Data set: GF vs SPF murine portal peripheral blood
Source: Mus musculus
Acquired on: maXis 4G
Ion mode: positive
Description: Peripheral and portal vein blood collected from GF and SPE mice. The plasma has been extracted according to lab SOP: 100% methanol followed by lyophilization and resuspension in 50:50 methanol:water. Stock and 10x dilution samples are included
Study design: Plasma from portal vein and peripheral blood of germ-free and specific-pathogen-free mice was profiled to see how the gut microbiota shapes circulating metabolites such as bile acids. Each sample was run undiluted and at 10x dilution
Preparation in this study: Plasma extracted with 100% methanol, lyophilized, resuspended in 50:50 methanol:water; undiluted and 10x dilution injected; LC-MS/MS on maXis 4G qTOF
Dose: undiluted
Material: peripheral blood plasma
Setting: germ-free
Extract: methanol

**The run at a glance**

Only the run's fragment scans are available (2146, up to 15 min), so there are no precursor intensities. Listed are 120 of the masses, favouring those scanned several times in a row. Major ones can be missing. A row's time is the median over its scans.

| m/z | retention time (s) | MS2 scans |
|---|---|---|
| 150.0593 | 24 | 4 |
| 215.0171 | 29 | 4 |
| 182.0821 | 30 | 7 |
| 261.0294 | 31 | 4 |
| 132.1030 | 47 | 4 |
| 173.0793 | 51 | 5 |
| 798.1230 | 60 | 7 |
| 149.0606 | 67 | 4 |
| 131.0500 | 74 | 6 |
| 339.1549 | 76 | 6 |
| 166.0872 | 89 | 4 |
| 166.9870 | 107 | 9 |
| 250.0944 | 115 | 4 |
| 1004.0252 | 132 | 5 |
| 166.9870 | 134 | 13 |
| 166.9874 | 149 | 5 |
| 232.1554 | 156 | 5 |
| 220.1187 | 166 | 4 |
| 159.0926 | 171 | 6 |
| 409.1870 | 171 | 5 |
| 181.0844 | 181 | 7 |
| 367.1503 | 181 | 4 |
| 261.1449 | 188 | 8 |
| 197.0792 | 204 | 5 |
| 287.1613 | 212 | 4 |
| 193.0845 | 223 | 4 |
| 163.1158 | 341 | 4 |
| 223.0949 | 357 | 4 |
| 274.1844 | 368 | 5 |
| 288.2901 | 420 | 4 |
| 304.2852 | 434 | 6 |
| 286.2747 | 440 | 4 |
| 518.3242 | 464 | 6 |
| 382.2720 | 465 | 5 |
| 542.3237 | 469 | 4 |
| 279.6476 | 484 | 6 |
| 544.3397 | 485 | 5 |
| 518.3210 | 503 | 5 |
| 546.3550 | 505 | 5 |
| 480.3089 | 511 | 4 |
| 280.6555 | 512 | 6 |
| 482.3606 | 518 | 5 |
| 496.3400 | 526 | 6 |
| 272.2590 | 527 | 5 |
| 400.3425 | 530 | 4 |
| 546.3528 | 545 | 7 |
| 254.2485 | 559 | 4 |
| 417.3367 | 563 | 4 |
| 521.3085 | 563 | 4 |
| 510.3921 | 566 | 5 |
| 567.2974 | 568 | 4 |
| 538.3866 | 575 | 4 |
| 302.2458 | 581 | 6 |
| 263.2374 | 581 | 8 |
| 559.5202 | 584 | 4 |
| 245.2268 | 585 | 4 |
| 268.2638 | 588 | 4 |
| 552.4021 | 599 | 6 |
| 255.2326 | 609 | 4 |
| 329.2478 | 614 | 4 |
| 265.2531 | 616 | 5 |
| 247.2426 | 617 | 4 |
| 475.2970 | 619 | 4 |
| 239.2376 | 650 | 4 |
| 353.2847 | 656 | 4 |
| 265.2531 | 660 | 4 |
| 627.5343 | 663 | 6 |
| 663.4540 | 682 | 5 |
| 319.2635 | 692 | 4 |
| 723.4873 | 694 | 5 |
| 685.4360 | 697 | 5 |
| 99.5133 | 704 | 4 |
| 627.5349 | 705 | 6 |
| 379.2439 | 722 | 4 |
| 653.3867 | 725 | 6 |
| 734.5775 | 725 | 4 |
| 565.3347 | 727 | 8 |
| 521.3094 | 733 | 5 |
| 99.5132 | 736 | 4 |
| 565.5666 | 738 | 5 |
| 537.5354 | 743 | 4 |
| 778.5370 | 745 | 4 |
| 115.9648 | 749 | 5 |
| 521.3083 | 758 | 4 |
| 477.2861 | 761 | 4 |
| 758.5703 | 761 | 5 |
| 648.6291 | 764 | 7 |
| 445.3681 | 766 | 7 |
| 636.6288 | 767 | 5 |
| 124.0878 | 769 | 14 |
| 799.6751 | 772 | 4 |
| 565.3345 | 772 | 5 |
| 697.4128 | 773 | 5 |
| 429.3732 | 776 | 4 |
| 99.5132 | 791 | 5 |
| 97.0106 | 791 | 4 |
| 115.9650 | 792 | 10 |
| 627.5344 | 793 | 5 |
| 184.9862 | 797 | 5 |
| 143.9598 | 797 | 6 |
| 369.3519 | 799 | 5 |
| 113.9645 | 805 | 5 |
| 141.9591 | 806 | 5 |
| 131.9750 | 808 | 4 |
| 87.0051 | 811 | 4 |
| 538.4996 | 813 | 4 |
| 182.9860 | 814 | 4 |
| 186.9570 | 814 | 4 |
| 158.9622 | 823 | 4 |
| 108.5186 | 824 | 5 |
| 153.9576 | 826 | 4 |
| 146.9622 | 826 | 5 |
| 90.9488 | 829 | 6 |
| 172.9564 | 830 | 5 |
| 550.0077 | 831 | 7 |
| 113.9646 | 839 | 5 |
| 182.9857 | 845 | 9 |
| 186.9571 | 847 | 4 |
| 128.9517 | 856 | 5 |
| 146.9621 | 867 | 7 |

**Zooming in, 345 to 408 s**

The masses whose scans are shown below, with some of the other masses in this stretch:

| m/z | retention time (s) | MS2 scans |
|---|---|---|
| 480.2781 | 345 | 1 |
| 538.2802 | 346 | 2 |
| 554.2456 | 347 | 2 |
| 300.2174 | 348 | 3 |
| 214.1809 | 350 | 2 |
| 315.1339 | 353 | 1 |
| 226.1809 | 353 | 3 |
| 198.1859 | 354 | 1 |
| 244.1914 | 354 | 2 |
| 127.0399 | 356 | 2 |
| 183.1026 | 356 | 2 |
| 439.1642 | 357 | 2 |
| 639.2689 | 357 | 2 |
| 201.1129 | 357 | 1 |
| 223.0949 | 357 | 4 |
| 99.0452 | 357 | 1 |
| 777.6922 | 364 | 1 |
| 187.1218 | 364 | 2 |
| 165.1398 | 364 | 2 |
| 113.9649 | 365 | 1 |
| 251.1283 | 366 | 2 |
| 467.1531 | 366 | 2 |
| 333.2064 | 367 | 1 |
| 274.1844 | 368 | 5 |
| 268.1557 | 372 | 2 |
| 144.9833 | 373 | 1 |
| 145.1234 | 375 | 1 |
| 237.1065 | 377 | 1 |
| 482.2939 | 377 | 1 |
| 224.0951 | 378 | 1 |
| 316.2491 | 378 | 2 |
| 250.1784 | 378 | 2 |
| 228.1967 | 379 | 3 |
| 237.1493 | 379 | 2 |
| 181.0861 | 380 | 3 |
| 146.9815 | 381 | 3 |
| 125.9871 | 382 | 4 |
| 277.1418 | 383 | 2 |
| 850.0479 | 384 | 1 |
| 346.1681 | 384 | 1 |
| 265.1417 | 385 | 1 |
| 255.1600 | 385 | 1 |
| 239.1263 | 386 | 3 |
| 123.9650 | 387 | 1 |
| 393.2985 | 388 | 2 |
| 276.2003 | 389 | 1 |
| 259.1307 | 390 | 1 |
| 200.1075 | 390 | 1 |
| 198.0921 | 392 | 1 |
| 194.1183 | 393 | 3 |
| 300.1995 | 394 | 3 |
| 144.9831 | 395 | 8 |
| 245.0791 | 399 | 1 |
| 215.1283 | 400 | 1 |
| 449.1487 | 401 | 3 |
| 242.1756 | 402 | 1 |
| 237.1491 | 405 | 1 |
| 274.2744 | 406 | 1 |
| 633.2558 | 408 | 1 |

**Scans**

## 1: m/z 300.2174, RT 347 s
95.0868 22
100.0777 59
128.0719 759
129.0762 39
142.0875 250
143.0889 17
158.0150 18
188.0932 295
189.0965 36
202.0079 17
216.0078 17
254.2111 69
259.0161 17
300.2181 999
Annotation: Likely formula C16H29NO4 ([M+H]+, ion C16H30NO4+). Estimated probability 0.96. Class: Carboxylic acids and derivatives.
Ranked candidates for C16H29NO4 [M+H]+:
22% 4-(2-ethylhexoxy)-4-oxo-2-pyrrolidin-1-ylbutanoic acid, CCCCC(CC)COC(=O)CC(C(=O)O)N1CCCC1
8% CCCCC(CC)COC(=O)CCN1CCCC1C(=O)O (in silico)
70% not listed
Peak assignments:
300.2181 = C16H30NO4+ (precursor)
254.2111 = C15H28NO2+ (CH2O2 lost)
188.0932 = C8H14NO4+
142.0875 = C7H12NO2+
128.0719 = C6H10NO2+

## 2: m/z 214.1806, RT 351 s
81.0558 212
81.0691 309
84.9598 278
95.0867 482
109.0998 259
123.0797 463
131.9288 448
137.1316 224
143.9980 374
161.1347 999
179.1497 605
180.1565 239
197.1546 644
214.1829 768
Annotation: Composition C12H24NO2+; not identified further. Some main peaks are unassigned, so the spectrum may be mixed.

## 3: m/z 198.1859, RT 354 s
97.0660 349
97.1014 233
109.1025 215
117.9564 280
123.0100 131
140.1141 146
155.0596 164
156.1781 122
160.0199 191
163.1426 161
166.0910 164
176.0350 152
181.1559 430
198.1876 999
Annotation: Tentative composition C12H24NO+. Possibly formed in the source.

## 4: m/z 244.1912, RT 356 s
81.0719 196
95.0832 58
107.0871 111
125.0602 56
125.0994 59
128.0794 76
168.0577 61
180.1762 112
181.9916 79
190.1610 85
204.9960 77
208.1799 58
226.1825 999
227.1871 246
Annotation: Likely formula C13H25NO3 ([M+H]+, ion C13H26NO3+). Estimated probability 0.76.
Peak assignments:
226.1825 = C13H24NO2+ (H2O lost)
190.1610 = C13H20N+ (3 H2O lost)
180.1762 = C12H22N+ (CH2O2 + H2O lost)
125.0602 = C7H9O2+
107.0871 = C8H11+

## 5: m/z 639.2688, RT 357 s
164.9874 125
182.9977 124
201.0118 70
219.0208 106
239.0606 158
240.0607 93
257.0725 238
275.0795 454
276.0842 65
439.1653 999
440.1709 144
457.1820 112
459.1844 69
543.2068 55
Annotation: Level 4: C35H37F3N2O6 | [M+H]+.
Peak assignments:
275.0795 = C15H10F3N2+

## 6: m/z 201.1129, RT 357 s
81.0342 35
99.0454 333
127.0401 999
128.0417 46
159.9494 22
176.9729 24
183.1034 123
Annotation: Composition C10H17O4+; not identified further. Another ion of the same compound would help confirm this. Estimated probability 0.93.
Peak assignments:
183.1034 = C10H15O3+ (H2O lost)
127.0401 = C6H7O3+ (C4H10O lost)
99.0454 = C5H7O2+

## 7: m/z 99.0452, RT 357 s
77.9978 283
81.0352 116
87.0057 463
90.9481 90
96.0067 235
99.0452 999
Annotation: Tentative composition C5H7O2+. Possibly formed in the source.

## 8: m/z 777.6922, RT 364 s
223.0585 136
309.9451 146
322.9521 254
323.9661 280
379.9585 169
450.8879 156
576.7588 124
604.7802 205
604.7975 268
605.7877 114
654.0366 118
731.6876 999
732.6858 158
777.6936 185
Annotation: Mass differences fit CH2O2 to 731.6876.

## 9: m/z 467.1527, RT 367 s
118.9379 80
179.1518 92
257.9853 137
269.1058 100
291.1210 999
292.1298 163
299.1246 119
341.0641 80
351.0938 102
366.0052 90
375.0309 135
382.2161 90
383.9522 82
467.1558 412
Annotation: Tentative composition C20H28NaO11+. Estimated probability 0.61.
Peak assignments:
467.1558 = C20H28NaO11+ (precursor)
299.1246 = C16H20NaO4+
291.1210 = C14H20NaO5+
269.1058 = C13H17O6+

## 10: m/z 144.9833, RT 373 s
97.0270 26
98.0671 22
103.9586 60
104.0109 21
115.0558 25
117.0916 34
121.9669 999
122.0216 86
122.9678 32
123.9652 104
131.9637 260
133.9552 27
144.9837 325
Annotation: Likely inorganic or metal-containing ion. Estimated probability 0.80.

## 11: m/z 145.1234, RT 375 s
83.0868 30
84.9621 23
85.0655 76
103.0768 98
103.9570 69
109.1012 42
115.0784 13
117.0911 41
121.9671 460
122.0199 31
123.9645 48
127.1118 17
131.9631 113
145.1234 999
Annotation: Likely formula C8H16O2 ([M+H]+, ion C8H17O2+).

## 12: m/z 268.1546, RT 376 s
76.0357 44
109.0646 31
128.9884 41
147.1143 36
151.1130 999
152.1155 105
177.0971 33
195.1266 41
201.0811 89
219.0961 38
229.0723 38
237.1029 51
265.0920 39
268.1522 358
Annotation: Tentative composition C14H22NO4+. This scan alone may not settle the call. Estimated probability 0.75.
Peak assignments:
151.1130 = C10H15O+

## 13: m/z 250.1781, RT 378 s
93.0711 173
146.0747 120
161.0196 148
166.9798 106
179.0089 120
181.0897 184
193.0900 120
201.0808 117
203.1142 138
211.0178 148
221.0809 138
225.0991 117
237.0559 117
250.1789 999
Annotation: Tentative composition C13H25NNaO2+. Another ion of the same compound would help confirm this. Some main peaks are unassigned, so the spectrum may be mixed.

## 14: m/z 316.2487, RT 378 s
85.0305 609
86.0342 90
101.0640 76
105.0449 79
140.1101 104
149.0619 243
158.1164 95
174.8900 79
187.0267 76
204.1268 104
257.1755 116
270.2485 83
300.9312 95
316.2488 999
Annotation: Tentative composition C17H34NO4+.

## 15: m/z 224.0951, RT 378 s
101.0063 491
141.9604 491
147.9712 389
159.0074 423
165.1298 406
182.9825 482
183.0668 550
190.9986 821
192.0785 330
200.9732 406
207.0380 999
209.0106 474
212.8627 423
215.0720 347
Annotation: No annotation.

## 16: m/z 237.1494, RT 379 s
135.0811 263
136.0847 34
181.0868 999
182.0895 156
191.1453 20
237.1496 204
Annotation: Composition C14H21O3+; not identified further. Estimated probability 1.00.
Peak assignments:
237.1496 = C14H21O3+ (precursor)
181.0868 = C10H13O3+ (C4H8 lost)
135.0811 = C9H11O+

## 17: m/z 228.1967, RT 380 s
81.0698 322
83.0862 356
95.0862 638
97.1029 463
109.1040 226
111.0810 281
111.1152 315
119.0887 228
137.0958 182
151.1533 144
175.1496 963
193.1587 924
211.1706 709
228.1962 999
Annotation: Composition C13H26NO2+; not identified further. Estimated probability 1.00. Class: Fatty Acyls.
Peak assignments:
228.1962 = C13H26NO2+ (precursor)
211.1706 = C13H23O2+ (NH3 lost)
193.1587 = C13H21O+ (H2O + NH3 lost)
175.1496 = C13H19+ (2 H2O + NH3 lost)
111.0810 = C7H11O+
97.1029 = C7H13+
95.0862 = C7H11+
83.0862 = C6H11+
81.0698 = C6H9+

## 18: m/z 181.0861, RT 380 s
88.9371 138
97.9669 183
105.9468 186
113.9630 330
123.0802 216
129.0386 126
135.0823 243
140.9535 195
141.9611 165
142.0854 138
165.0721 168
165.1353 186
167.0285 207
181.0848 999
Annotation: Small ions: 135.0823 C9H11O+.

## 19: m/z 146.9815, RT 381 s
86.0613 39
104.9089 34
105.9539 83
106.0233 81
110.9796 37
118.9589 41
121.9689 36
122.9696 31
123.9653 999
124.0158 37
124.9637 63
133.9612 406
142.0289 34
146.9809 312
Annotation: Likely inorganic or metal-containing ion. Estimated probability 0.80.

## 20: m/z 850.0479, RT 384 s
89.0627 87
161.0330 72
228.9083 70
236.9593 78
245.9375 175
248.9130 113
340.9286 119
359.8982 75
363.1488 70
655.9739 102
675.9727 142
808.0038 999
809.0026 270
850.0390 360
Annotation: Mass differences fit C3H6 to 808.0038.

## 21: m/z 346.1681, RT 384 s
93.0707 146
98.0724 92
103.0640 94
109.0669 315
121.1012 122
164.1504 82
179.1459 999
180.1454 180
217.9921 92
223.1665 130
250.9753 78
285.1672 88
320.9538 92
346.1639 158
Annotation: Composition C16H28NO5S+; not identified further. This scan alone may not settle the call. Some main peaks are unassigned, so the spectrum may be mixed.

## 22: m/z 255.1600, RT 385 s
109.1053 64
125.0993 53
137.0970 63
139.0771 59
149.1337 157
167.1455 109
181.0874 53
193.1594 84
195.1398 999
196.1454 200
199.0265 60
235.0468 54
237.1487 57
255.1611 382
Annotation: Likely formula C14H22O4 ([M+H]+, ion C14H23O4+). Estimated probability 0.77.
Peak assignments:
255.1611 = C14H23O4+ (precursor)
237.1487 = C14H21O3+ (H2O lost)
195.1398 = C12H19O2+ (C2H4O2 lost)
193.1594 = C13H21O+ (CH2O3 lost)
181.0874 = C10H13O3+ (C4H10O lost)
167.1455 = C11H19O+ (C3H4O3 lost)
149.1337 = C11H17+
139.0771 = C8H11O2+
137.0970 = C9H13O+

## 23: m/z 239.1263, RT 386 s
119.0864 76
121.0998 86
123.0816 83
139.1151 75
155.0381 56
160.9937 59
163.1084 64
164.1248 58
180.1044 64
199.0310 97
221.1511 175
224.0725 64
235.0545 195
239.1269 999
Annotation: Tentative composition C11H20NaO4+. Another ion of the same compound would help confirm this.

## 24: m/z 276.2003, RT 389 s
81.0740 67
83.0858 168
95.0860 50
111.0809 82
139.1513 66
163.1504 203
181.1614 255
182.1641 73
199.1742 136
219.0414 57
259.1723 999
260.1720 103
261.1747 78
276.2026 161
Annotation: Small ions: 163.1504 C12H19+, 83.0858 C6H11+. Ranked ion formulas (unconfirmed): C14H30NO2S+ 0.26.

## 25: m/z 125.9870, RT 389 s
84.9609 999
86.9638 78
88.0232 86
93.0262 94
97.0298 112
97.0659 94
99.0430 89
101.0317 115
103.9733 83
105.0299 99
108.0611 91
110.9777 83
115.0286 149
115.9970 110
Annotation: Likely inorganic or metal-containing ion. This scan alone may not settle the call. Estimated probability 0.60.

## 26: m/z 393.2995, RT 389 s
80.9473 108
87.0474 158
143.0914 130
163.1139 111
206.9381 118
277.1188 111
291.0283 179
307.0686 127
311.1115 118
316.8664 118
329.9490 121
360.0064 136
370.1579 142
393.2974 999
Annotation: Tentative composition C22H42NaO4+. Another ion of the same compound would help confirm this. Some main peaks are unassigned, so the spectrum may be mixed.

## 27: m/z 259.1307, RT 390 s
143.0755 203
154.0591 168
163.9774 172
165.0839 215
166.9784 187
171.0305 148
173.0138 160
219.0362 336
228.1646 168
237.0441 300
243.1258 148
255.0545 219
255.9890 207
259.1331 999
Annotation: Tentative composition C14H20NaO3+. Another ion of the same compound would help confirm this. Some main peaks are unassigned, so the spectrum may be mixed.

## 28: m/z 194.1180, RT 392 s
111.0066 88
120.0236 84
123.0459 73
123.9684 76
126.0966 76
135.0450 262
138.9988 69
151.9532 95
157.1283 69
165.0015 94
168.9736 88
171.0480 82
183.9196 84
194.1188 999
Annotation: Tentative composition C11H16NO2+.

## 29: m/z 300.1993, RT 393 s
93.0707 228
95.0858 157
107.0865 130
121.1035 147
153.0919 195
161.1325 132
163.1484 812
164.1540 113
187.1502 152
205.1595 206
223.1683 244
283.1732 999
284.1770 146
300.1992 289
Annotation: Tentative composition C16H30NO2S+. Estimated probability 0.78.
Peak assignments:
300.1992 = C16H30NO2S+ (precursor)
283.1732 = C16H27O2S+ (NH3 lost)
205.1595 = C14H21O+
187.1502 = C14H19+
163.1484 = C12H19+
161.1325 = C12H17+
153.0919 = C9H13O2+
107.0865 = C8H11+
95.0858 = C7H11+
93.0707 = C7H9+

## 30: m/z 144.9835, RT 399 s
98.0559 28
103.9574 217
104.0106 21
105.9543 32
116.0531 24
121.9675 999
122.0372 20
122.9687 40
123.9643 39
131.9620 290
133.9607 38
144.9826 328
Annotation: Likely inorganic or metal-containing ion. This scan alone may not settle the call. Estimated probability 0.74.

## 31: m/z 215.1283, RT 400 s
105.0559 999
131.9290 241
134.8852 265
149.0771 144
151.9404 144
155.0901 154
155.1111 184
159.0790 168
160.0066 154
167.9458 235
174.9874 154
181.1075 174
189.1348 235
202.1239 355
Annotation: Tentative composition C11H19O4+. This spectrum alone may not be enough to confirm it. Some main peaks are unassigned, so the spectrum may be mixed.

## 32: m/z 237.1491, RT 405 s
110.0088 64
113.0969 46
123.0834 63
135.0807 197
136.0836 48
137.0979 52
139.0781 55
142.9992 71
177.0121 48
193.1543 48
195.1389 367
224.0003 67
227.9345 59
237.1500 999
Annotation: Composition C14H21O3+; not identified further.

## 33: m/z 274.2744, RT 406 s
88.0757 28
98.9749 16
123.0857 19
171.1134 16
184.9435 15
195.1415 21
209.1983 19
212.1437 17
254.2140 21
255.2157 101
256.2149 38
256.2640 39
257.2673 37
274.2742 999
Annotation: Tentative composition C16H36NO2+.

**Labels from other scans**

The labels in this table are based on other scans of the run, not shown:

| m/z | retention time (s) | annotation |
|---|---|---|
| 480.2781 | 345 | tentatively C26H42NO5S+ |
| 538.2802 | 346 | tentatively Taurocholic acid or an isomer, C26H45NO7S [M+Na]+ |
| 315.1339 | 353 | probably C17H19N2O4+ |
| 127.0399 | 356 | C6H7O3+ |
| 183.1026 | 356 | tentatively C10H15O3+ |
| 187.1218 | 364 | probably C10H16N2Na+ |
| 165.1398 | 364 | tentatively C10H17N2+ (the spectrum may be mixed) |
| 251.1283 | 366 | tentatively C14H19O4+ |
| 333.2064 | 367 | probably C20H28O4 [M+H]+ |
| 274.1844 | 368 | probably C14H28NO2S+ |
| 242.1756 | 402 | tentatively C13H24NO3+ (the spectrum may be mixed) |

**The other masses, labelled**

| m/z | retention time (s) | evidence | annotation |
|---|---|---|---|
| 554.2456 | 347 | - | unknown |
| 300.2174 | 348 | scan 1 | probably C16H29NO4 [M+H]+ |
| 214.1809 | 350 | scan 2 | probably C12H24NO2+ (the spectrum may be mixed) |
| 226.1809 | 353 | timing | probably [M+H-H2O]+ of the molecule that gives 244.1914 (C13H25NO3) |
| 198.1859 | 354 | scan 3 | tentatively C12H24NO+ |
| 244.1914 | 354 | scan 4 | probably C13H25NO3 [M+H]+ |
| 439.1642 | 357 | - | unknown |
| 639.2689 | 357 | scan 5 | probably C35H37F3N2O6 [M+H]+ |
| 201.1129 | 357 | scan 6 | probably C10H17O4+ |
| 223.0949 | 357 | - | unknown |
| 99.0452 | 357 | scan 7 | tentatively C5H7O2+ |
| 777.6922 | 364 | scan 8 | unknown |
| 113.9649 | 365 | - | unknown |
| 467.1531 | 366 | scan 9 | tentatively C20H28NaO11+ |
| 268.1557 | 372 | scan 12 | tentatively C14H22NO4+ |
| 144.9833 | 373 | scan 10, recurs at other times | probably an inorganic or metal-containing ion (perhaps background, or a peak's tail) |
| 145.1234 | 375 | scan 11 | probably C8H16O2 [M+H]+ |
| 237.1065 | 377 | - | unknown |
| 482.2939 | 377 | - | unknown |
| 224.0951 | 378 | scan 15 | unknown |
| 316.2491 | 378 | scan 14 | tentatively C17H34NO4+ |
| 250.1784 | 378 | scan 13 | tentatively C13H25NNaO2+ (the spectrum may be mixed) |
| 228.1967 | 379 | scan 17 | C13H26NO2+ |
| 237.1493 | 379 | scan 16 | C14H21O3+ |
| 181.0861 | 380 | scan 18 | unknown |
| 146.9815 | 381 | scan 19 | probably an inorganic or metal-containing ion |
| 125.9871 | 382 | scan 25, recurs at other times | probably an inorganic or metal-containing ion (perhaps background, or a peak's tail) |
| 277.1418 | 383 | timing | probably [M+Na]+ of the molecule that gives 255.1600 (C14H22O4) |
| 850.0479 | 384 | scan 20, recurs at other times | unknown (perhaps background, or a peak's tail) |
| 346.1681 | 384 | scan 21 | probably C16H28NO5S+ (the spectrum may be mixed) |
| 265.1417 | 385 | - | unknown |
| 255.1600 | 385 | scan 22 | probably C14H22O4 [M+H]+ |
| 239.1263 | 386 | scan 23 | tentatively C11H20NaO4+ |
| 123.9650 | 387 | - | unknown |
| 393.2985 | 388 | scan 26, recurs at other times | tentatively C22H42NaO4+ (the spectrum may be mixed) (perhaps background, or a peak's tail) |
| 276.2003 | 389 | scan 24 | unknown |
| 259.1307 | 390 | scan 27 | tentatively C14H20NaO3+ (the spectrum may be mixed) |
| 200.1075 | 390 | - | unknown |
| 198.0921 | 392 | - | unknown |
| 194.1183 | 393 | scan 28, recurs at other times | tentatively C11H16NO2+ (perhaps background, or a peak's tail) |
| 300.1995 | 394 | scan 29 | tentatively C16H30NO2S+ |
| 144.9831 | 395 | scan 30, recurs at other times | probably an inorganic or metal-containing ion (perhaps background, or a peak's tail) |
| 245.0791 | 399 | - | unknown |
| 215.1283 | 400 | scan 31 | tentatively C11H19O4+ (the spectrum may be mixed) |
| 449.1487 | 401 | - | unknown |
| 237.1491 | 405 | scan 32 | probably C14H21O3+ |
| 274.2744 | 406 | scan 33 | tentatively C16H36NO2+ |
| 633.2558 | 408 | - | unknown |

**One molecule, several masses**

- At 354 s, 2 masses probably come from one molecule, C13H25NO3: 244.1914 [M+H]+ and 226.1809 [M+H-H2O]+.
- At 385 s, 2 masses probably come from one molecule, C14H22O4: 255.1600 [M+H]+ and 277.1418 [M+Na]+.